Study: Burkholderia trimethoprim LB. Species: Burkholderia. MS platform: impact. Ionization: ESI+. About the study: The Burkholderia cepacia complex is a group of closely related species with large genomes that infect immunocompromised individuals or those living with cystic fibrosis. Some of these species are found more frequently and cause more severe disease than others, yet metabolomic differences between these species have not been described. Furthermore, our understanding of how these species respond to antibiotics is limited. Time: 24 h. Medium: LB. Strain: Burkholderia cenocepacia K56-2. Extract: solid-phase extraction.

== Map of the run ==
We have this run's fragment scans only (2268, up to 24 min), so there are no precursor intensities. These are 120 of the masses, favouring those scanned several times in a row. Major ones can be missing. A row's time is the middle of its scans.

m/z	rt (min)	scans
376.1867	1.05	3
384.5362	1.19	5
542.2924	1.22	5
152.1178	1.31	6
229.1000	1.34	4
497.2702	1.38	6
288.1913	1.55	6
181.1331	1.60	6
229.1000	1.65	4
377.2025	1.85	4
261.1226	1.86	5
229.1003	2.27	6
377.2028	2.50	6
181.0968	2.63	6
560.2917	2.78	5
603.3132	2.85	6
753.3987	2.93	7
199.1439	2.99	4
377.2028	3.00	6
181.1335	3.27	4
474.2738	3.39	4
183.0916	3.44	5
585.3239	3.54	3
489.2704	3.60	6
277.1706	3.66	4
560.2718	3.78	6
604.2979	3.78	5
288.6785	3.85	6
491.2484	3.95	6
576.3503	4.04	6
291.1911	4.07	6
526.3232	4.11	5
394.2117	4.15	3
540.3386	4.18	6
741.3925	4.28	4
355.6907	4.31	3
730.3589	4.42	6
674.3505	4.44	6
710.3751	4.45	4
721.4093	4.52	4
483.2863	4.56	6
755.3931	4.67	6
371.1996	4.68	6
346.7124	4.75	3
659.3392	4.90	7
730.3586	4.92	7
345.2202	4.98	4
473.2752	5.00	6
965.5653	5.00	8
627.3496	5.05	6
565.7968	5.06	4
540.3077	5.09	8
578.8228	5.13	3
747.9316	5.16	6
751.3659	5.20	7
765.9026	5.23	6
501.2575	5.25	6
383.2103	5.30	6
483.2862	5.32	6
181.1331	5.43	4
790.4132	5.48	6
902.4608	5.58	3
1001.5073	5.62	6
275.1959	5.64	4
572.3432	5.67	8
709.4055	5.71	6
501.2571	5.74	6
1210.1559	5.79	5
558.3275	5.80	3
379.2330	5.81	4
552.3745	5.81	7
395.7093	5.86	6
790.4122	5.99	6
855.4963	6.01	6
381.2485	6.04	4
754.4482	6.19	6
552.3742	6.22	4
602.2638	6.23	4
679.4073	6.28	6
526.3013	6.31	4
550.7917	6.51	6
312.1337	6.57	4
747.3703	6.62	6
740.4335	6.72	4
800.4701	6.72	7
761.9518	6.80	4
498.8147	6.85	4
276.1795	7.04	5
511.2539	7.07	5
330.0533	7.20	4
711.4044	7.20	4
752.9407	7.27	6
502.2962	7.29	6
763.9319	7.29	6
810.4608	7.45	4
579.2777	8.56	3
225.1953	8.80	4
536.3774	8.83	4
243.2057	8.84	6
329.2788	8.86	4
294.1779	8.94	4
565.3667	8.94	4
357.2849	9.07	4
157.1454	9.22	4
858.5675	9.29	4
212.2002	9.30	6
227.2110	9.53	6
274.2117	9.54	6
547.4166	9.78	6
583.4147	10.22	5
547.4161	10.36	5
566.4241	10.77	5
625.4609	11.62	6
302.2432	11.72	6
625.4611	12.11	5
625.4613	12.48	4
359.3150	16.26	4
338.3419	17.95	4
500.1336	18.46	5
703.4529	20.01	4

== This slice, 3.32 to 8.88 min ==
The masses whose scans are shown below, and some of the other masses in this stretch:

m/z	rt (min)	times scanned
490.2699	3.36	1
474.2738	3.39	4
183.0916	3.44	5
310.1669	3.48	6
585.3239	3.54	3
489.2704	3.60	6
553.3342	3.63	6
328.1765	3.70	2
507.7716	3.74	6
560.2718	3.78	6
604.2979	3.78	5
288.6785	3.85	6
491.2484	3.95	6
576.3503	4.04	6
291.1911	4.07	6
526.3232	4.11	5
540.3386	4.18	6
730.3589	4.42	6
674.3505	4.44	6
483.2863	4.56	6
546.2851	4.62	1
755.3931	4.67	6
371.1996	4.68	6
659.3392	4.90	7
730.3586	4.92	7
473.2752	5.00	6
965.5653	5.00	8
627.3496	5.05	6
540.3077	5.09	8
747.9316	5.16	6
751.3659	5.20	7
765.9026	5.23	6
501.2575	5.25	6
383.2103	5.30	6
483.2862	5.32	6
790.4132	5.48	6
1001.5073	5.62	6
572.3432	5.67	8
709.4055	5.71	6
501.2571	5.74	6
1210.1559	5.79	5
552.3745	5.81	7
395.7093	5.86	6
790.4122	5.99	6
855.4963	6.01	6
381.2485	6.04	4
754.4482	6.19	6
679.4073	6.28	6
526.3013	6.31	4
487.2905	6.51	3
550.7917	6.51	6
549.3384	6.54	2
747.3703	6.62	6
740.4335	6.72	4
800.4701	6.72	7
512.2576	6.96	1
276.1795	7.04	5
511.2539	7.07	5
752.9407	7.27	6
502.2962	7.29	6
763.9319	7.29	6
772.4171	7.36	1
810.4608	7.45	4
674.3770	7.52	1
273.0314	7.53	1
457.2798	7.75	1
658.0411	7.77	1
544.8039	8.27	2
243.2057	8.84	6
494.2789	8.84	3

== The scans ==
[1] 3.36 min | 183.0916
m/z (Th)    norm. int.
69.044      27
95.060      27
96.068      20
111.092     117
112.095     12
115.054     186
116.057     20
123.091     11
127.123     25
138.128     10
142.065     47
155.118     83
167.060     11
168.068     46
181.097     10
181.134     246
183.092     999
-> [M+H]+ of C12H10N2, probably Harman, Cc1nccc2c1[nH]c1ccccc12.

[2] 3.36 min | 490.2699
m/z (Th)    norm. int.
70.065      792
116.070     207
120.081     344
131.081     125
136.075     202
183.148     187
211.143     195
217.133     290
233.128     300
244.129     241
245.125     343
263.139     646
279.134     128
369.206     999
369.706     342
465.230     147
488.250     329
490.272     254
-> Low-mass fragments fit 136.075 C8H10NO+, 120.081 C8H10N+, 116.070 C5H10NO2+, 70.065 C4H8N+. Often a marker: 136.075 (tyrosine immonium), 120.081 (phenylalanine immonium), 70.065 (proline immonium); isomers are possible.

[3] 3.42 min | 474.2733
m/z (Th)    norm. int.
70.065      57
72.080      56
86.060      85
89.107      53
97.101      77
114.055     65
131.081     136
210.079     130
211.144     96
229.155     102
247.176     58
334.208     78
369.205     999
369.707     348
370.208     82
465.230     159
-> Low-mass fragments fit 114.055 C5H8NO2+, 97.101 C7H13+, 89.107 C4H13N2+, 86.060 C4H8NO+, 72.080 C4H10N+, 70.065 C4H8N+.

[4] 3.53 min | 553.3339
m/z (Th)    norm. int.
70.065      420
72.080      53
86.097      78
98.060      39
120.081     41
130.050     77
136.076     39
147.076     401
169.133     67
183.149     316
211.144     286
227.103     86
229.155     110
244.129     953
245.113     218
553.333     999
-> Tentatively CC(C)CC(N)C(=O)N1CCCC1C(=O)NC(C(=O)N1CCCC1C(=O)NC(CCC(N)=O)C(=O)O)C(C)C or a related isomer (C26H44N6O7, [M+H]+).
Peak assignments:
- 70.065 = C4H8N+
- 72.080 = C4H10N+
- 86.097 = C5H12N+
- 98.060 = C5H8NO+
- 120.081 = C8H10N+
- 130.050 = C5H8NO3+
- 136.076 = C8H10NO+
- 147.076 = C5H11N2O3+
- 169.133 = C9H17N2O+
- 183.149 = C10H19N2O+
- 211.144 = C11H19N2O2+
- 229.155 = C11H21N2O3+
- 244.129 = C10H18N3O4+
- 553.333 = C26H45N6O7+ (precursor)

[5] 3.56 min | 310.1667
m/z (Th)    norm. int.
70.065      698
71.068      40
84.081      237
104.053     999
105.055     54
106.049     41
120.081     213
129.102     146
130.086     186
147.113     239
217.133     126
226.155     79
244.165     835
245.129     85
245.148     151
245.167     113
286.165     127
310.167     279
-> Low-mass fragments fit 130.086 C6H12NO2+, 129.102 C6H13N2O+, 120.081 C8H10N+, 84.081 C5H10N+, 70.065 C4H8N+. Often a marker: 120.081 (phenylalanine immonium), 84.081 (lysine or pipecolate immonium), 70.065 (proline immonium); isomers are possible. Formula candidates: C13H28NO5S+, score 0.13.

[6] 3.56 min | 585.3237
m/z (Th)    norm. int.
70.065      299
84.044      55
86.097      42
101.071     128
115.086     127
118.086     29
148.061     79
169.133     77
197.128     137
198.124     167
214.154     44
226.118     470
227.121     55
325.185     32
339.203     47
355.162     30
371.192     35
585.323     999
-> Tentatively CC(C)CC(NC(=O)C(CCC(N)=O)NC(=O)C1CCCN1C(=O)C(N)C(C)C)C(=O)NC(CCC(=O)O)C(=O)O or a related isomer (C26H44N6O9, [M+H]+). Likely class: Polypeptides.
Candidates for C26H44N6O9 [M+H]+, with the chance of each:
- CC(C)CC(NC(=O)C(CCC(N)=O)NC(=O)C1CCCN1C(=O)C(N)C(C)C)C(=O)NC(CCC(=O)O)C(=O)O (0.13)
- something else (0.87)
Peak assignments:
- 70.065 = C4H8N+
- 84.044 = C4H6NO+
- 86.097 = C5H12N+
- 101.071 = C4H9N2O+
- 115.086 = C5H11N2O+
- 118.086 = C5H12NO2+
- 169.133 = C9H17N2O+
- 197.128 = C10H17N2O2+
- 198.124 = C9H16N3O2+
- 214.154 = C10H20N3O2+
- 226.118 = C10H16N3O3+
- 371.192 = C16H27N4O6+
- 585.323 = C26H45N6O9+ (precursor)

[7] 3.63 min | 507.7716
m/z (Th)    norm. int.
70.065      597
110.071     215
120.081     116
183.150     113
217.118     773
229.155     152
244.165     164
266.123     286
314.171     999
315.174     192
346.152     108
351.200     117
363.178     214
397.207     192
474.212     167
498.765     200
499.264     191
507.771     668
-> Low-mass fragments fit 120.081 C8H10N+, 70.065 C4H8N+. Often a marker: 70.065 (proline immonium); isomers are possible.

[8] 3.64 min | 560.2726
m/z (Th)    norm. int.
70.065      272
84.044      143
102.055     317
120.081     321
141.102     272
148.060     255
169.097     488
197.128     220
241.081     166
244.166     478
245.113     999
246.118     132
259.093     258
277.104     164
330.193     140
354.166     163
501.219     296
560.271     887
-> Likely CC(N)C(=O)N1CCCC1C(=O)NC(Cc1ccccc1)C(=O)N1CCCC1C(=O)NC(CCC(=O)O)C(=O)O or a close isomer (C27H37N5O8, [M+H]+). A better scan would help confirm this.
Peak assignments:
- 70.065 = C4H8N+
- 84.044 = C4H6NO+
- 102.055 = C4H8NO2+
- 120.081 = C8H10N+
- 141.102 = C7H13N2O+
- 169.097 = C8H13N2O2+
- 197.128 = C10H17N2O2+
- 241.081 = C10H13N2O5+
- 245.113 = C10H17N2O5+
- 259.093 = C13H13N3O3+•
- 277.104 = C13H15N3O4+•
- 501.219 = C26H33N2O8+ (CH5N3 lost)
- 560.271 = C27H38N5O8+ (precursor)

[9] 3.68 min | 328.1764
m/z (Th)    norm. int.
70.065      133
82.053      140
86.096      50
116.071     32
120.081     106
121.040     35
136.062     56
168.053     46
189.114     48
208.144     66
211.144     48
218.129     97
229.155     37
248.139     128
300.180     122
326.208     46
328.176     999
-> Losses from the precursor: CO to 300.180. Low-mass fragments fit 120.081 C8H10N+, 86.096 C5H12N+, 70.065 C4H8N+. Often a marker: 120.081 (phenylalanine immonium), 86.096 (leucine or isoleucine immonium), 70.065 (proline immonium); isomers are possible.

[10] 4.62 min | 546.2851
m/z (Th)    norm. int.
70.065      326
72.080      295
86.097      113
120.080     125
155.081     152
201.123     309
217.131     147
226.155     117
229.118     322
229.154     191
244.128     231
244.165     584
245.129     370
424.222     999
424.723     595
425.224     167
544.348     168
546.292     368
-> Low-mass fragments fit 155.081 C7H11N2O2+, 120.080 C8H10N+, 86.097 C5H12N+, 72.080 C4H10N+, 70.065 C4H8N+. Often a marker: 70.065 (proline immonium); isomers are possible.

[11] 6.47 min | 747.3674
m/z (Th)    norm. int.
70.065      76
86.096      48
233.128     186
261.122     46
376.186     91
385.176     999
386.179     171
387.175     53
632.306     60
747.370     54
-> The ion is C39H51N6O9+. Likely class: Polypeptides. A better scan would help confirm this.
Peak assignments:
- 70.065 = C4H8N+
- 86.096 = C5H12N+
- 233.128 = C13H17N2O2+
- 261.122 = C14H17N2O3+
- 376.186 = C19H26N3O5+
- 632.306 = C34H42N5O7+
- 747.370 = C39H51N6O9+ (precursor)

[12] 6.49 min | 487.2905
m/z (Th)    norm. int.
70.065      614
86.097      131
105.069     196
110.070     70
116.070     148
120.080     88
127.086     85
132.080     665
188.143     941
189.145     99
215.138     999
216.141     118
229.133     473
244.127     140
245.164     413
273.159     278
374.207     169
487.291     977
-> Ion C26H39N4O5+, likely [M+H]+ of C26H38N4O5; structure open. A better scan would help confirm this.
Peak assignments:
- 70.065 = C4H8N+
- 86.097 = C5H12N+
- 105.069 = C8H9+
- 110.070 = C5H8N3+
- 116.070 = C5H10NO2+
- 120.080 = C8H10N+
- 127.086 = C6H11N2O+
- 132.080 = C9H10N+
- 188.143 = C13H18N+
- 215.138 = C10H19N2O3+
- 229.133 = C14H17N2O+
- 244.127 = C10H18N3O4+
- 245.164 = C15H21N2O+
- 273.159 = C16H21N2O2+
- 374.207 = C20H28N3O4+
- 487.291 = C26H39N4O5+ (precursor)

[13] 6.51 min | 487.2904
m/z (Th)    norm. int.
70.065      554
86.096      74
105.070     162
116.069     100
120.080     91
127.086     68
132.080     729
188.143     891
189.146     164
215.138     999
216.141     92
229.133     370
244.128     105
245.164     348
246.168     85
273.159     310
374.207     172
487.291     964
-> Ion C26H39N4O5+, likely [M+H]+ of C26H38N4O5; structure open. A better scan would help confirm this.
Peak assignments:
- 70.065 = C4H8N+
- 86.096 = C5H12N+
- 105.070 = C8H9+
- 116.069 = C5H10NO2+
- 120.080 = C8H10N+
- 127.086 = C6H11N2O+
- 132.080 = C9H10N+
- 188.143 = C13H18N+
- 215.138 = C10H19N2O3+
- 229.133 = C14H17N2O+
- 244.128 = C10H18N3O4+
- 245.164 = C15H21N2O+
- 273.159 = C16H21N2O2+
- 374.207 = C20H28N3O4+
- 487.291 = C26H39N4O5+ (precursor)

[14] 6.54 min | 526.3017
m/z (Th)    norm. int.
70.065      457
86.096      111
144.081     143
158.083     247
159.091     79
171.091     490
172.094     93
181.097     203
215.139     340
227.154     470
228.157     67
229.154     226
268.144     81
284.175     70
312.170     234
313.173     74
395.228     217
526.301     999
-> Ion formula probably C28H40N5O5+.
Candidates for C28H39N5O5 [M+H]+, with the chance of each:
- CC(C)CC1NC(C(=O)NCC(=O)N2CCCC2C(=O)NC(C(=O)O)C(C)C)Cc2c[nH]c3cccc1c23 (in silico) (0.11)
- something else (0.89)
Peak assignments:
- 70.065 = C4H8N+
- 86.096 = C5H12N+
- 144.081 = C10H10N+
- 158.083 = C10H10N2+•
- 159.091 = C10H11N2+
- 171.091 = C11H11N2+
- 215.139 = C10H19N2O3+
- 227.154 = C15H19N2+
- 229.154 = C11H21N2O3+
- 268.144 = C16H18N3O+
- 284.175 = C17H22N3O+
- 312.170 = C18H22N3O2+
- 395.228 = C19H31N4O5+
- 526.301 = C28H40N5O5+ (precursor)

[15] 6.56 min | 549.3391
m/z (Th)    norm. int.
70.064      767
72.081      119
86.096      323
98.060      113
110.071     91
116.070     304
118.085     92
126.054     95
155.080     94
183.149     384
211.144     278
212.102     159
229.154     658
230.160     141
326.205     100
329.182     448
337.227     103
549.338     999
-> Low-mass fragments fit 118.085 C5H12NO2+, 116.070 C5H10NO2+, 86.096 C5H12N+, 72.081 C4H10N+, 70.064 C4H8N+. Often a marker: 86.096 (leucine or isoleucine immonium), 70.064 (proline immonium); isomers are possible.

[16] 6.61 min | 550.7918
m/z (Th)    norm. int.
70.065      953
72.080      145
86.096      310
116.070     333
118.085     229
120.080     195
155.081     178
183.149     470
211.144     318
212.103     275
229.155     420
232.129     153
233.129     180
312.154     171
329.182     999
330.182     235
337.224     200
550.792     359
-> Low-mass fragments fit 120.080 C8H10N+, 118.085 C5H12NO2+, 116.070 C5H10NO2+, 86.096 C5H12N+, 72.080 C4H10N+, 70.065 C4H8N+. Often a marker: 120.080 (phenylalanine immonium), 86.096 (leucine or isoleucine immonium), 70.065 (proline immonium); isomers are possible.

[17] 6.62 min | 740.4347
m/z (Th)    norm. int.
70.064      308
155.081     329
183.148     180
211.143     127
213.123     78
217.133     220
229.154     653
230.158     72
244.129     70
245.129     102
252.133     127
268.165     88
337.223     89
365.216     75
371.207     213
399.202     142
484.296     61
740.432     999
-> Ion formula probably C38H58N7O8+.
Peak assignments:
- 70.064 = C4H8N+
- 155.081 = C7H11N2O2+
- 183.148 = C10H19N2O+
- 211.143 = C11H19N2O2+
- 213.123 = C10H17N2O3+
- 217.133 = C13H17N2O+
- 229.154 = C11H21N2O3+
- 252.133 = C12H18N3O3+
- 268.165 = C13H22N3O3+
- 371.207 = C20H27N4O3+
- 399.202 = C21H27N4O4+
- 740.432 = C38H58N7O8+ (precursor)

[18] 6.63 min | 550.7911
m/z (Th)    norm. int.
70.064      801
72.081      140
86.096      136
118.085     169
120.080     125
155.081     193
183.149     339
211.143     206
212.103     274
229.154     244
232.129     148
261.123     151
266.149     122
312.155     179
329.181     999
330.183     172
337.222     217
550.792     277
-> Low-mass fragments fit 155.081 C7H11N2O2+, 120.080 C8H10N+, 118.085 C5H12NO2+, 86.096 C5H12N+, 72.081 C4H10N+, 70.064 C4H8N+. Often a marker: 70.064 (proline immonium); isomers are possible.

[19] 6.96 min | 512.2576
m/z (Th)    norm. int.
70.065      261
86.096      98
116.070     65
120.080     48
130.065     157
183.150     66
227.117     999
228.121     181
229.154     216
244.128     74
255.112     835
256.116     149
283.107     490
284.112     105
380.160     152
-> Ion C27H35N4O6+, likely [M+H]+ of C27H34N4O6; structure open. What was isolated is the M+1 isotope of that ion.

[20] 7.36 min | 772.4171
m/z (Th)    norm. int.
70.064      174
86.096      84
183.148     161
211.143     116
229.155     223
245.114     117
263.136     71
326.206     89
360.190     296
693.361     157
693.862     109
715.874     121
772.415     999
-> Low-mass fragments fit 86.096 C5H12N+, 70.064 C4H8N+. Often a marker: 86.096 (leucine or isoleucine immonium), 70.064 (proline immonium); isomers are possible.

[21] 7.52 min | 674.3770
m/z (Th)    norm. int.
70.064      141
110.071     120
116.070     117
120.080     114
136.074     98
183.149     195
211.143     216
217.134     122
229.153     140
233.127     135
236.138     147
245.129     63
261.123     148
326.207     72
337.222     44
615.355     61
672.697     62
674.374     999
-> Low-mass fragments fit 120.080 C8H10N+, 116.070 C5H10NO2+, 110.071 C5H8N3+, 70.064 C4H8N+. Often a marker: 120.080 (phenylalanine immonium), 110.071 (histidine immonium), 70.064 (proline immonium); isomers are possible.

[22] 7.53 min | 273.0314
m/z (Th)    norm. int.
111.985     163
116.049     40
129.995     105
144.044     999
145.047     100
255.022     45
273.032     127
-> [M+H]+ of C13H8N2O3S, probably Indolokine A5, O=C(O)c1csc(C(=O)c2c[nH]c3ccccc23)n1. Likely class: Indoles and derivatives.
Candidates for C13H8N2O3S [M+H]+, with the chance of each:
- Indolokine A5, O=C(O)c1csc(C(=O)c2c[nH]c3ccccc23)n1 (0.74)
- 1H-indole-3-carbonyl 1,3-thiazole-4-carboxylate, O=C(OC(=O)c1c[nH]c2ccccc12)c1cscn1 (0.03)
- something else (0.23)
Peak assignments:
- 111.985 = C4H2NOS+
- 116.049 = C8H6N+
- 129.995 = C4H4NO2S+
- 144.044 = C9H6NO+
- 255.022 = C13H7N2O2S+ (H2O lost)
- 273.032 = C13H9N2O3S+ (precursor)

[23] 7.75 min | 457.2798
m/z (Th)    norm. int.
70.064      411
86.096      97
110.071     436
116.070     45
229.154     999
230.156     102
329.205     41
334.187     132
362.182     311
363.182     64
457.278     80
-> Low-mass fragments fit 110.071 C5H8N3+, 86.096 C5H12N+, 70.064 C4H8N+. Often a marker: 110.071 (histidine immonium), 70.064 (proline immonium); isomers are possible. Formula candidates: C25H37N4O4+, score 0.12.

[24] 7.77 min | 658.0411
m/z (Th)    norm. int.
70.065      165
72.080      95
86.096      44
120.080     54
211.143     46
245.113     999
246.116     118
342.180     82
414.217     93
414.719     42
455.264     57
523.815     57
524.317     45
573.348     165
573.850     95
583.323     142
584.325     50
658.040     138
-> Low-mass fragments fit 120.080 C8H10N+, 72.080 C4H10N+, 70.065 C4H8N+. Often a marker: 70.065 (proline immonium); isomers are possible.

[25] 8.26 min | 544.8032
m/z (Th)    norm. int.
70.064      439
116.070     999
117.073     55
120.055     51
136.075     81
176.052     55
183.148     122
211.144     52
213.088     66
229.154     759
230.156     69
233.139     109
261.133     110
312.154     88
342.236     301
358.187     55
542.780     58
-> Low-mass fragments fit 136.075 C8H10NO+, 116.070 C5H10NO2+, 70.064 C4H8N+. Often a marker: 70.064 (proline immonium); isomers are possible.

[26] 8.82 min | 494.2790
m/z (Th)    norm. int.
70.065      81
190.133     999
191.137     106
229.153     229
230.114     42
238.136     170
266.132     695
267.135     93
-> Low-mass fragments fit 70.065 C4H8N+.

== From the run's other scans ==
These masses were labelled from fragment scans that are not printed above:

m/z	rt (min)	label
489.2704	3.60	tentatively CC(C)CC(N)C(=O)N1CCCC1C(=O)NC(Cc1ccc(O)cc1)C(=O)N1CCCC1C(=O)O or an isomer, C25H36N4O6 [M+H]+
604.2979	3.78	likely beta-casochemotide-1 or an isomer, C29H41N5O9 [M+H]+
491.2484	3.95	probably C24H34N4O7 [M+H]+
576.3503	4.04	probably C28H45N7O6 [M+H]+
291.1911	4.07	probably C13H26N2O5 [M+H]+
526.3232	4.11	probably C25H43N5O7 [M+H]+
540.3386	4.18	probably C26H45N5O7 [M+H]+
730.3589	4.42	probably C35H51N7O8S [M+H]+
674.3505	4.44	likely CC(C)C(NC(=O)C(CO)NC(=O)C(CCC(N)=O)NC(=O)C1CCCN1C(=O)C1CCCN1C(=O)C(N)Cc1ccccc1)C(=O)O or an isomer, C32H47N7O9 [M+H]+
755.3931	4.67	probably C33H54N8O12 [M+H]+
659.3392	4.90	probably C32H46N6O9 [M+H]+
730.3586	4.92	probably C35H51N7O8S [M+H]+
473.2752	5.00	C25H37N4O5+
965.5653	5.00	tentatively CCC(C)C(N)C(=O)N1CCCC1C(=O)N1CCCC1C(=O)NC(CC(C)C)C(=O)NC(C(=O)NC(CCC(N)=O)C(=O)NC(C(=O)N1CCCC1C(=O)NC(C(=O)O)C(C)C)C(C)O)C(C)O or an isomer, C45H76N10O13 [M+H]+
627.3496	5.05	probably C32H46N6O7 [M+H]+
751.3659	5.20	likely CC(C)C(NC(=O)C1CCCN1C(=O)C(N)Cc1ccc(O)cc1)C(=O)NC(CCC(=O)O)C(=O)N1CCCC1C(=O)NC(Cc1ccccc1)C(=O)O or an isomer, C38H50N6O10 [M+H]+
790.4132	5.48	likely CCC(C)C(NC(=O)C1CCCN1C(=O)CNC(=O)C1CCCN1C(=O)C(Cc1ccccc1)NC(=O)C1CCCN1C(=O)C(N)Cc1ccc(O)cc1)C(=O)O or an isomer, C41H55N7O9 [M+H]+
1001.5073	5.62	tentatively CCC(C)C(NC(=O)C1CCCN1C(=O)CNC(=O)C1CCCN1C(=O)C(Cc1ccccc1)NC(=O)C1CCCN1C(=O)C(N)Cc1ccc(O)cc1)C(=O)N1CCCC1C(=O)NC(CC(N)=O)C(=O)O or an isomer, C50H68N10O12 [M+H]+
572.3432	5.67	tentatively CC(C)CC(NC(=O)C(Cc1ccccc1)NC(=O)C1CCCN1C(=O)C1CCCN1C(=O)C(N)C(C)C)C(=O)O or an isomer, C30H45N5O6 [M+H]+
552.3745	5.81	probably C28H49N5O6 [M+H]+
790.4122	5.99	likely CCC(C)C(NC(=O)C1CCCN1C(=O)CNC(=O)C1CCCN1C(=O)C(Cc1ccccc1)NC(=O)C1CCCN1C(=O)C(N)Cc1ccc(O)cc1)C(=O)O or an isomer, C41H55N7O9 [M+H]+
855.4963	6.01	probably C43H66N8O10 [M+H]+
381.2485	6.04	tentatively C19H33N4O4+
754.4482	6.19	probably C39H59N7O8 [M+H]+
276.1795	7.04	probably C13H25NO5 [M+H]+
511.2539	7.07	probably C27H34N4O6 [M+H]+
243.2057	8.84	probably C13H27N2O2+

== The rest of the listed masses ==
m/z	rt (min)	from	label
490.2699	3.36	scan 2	not assigned
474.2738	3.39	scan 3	not assigned
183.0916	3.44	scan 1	likely Harman, C12H10N2 [M+H]+
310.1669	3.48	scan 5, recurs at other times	not assigned (perhaps background, or a peak's tail)
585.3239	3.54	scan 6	tentatively CC(C)CC(NC(=O)C(CCC(N)=O)NC(=O)C1CCCN1C(=O)C(N)C(C)C)C(=O)NC(CCC(=O)O)C(=O)O or an isomer, C26H44N6O9 [M+H]+
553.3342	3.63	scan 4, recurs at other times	tentatively CC(C)CC(N)C(=O)N1CCCC1C(=O)NC(C(=O)N1CCCC1C(=O)NC(CCC(N)=O)C(=O)O)C(C)C or an isomer, C26H44N6O7 [M+H]+ (perhaps background, or a peak's tail)
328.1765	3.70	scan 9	not assigned
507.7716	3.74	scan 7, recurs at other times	not assigned (perhaps background, or a peak's tail)
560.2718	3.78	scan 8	likely CC(N)C(=O)N1CCCC1C(=O)NC(Cc1ccccc1)C(=O)N1CCCC1C(=O)NC(CCC(=O)O)C(=O)O or an isomer, C27H37N5O8 [M+H]+
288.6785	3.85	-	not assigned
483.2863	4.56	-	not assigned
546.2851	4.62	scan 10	not assigned
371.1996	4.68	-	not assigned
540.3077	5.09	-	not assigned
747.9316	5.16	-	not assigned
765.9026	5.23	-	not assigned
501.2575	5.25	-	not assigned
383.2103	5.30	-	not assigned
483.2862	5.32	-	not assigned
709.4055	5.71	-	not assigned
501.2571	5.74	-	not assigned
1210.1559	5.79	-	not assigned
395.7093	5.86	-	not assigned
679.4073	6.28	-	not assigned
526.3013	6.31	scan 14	tentatively C28H40N5O5+
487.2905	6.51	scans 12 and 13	probably C26H38N4O5 [M+H]+
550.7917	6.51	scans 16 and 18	not assigned
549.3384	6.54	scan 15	not assigned
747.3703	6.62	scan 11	probably C39H51N6O9+
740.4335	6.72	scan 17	tentatively C38H58N7O8+
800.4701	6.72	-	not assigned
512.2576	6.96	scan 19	perhaps an isotope peak of C27H35N4O6+
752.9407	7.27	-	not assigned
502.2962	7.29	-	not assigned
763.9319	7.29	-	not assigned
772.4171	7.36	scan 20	not assigned
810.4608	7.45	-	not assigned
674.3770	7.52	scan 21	not assigned
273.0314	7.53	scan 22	likely Indolokine A5, C13H8N2O3S [M+H]+
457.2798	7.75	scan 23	not assigned
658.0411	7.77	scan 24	not assigned
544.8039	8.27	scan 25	not assigned
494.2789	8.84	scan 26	not assigned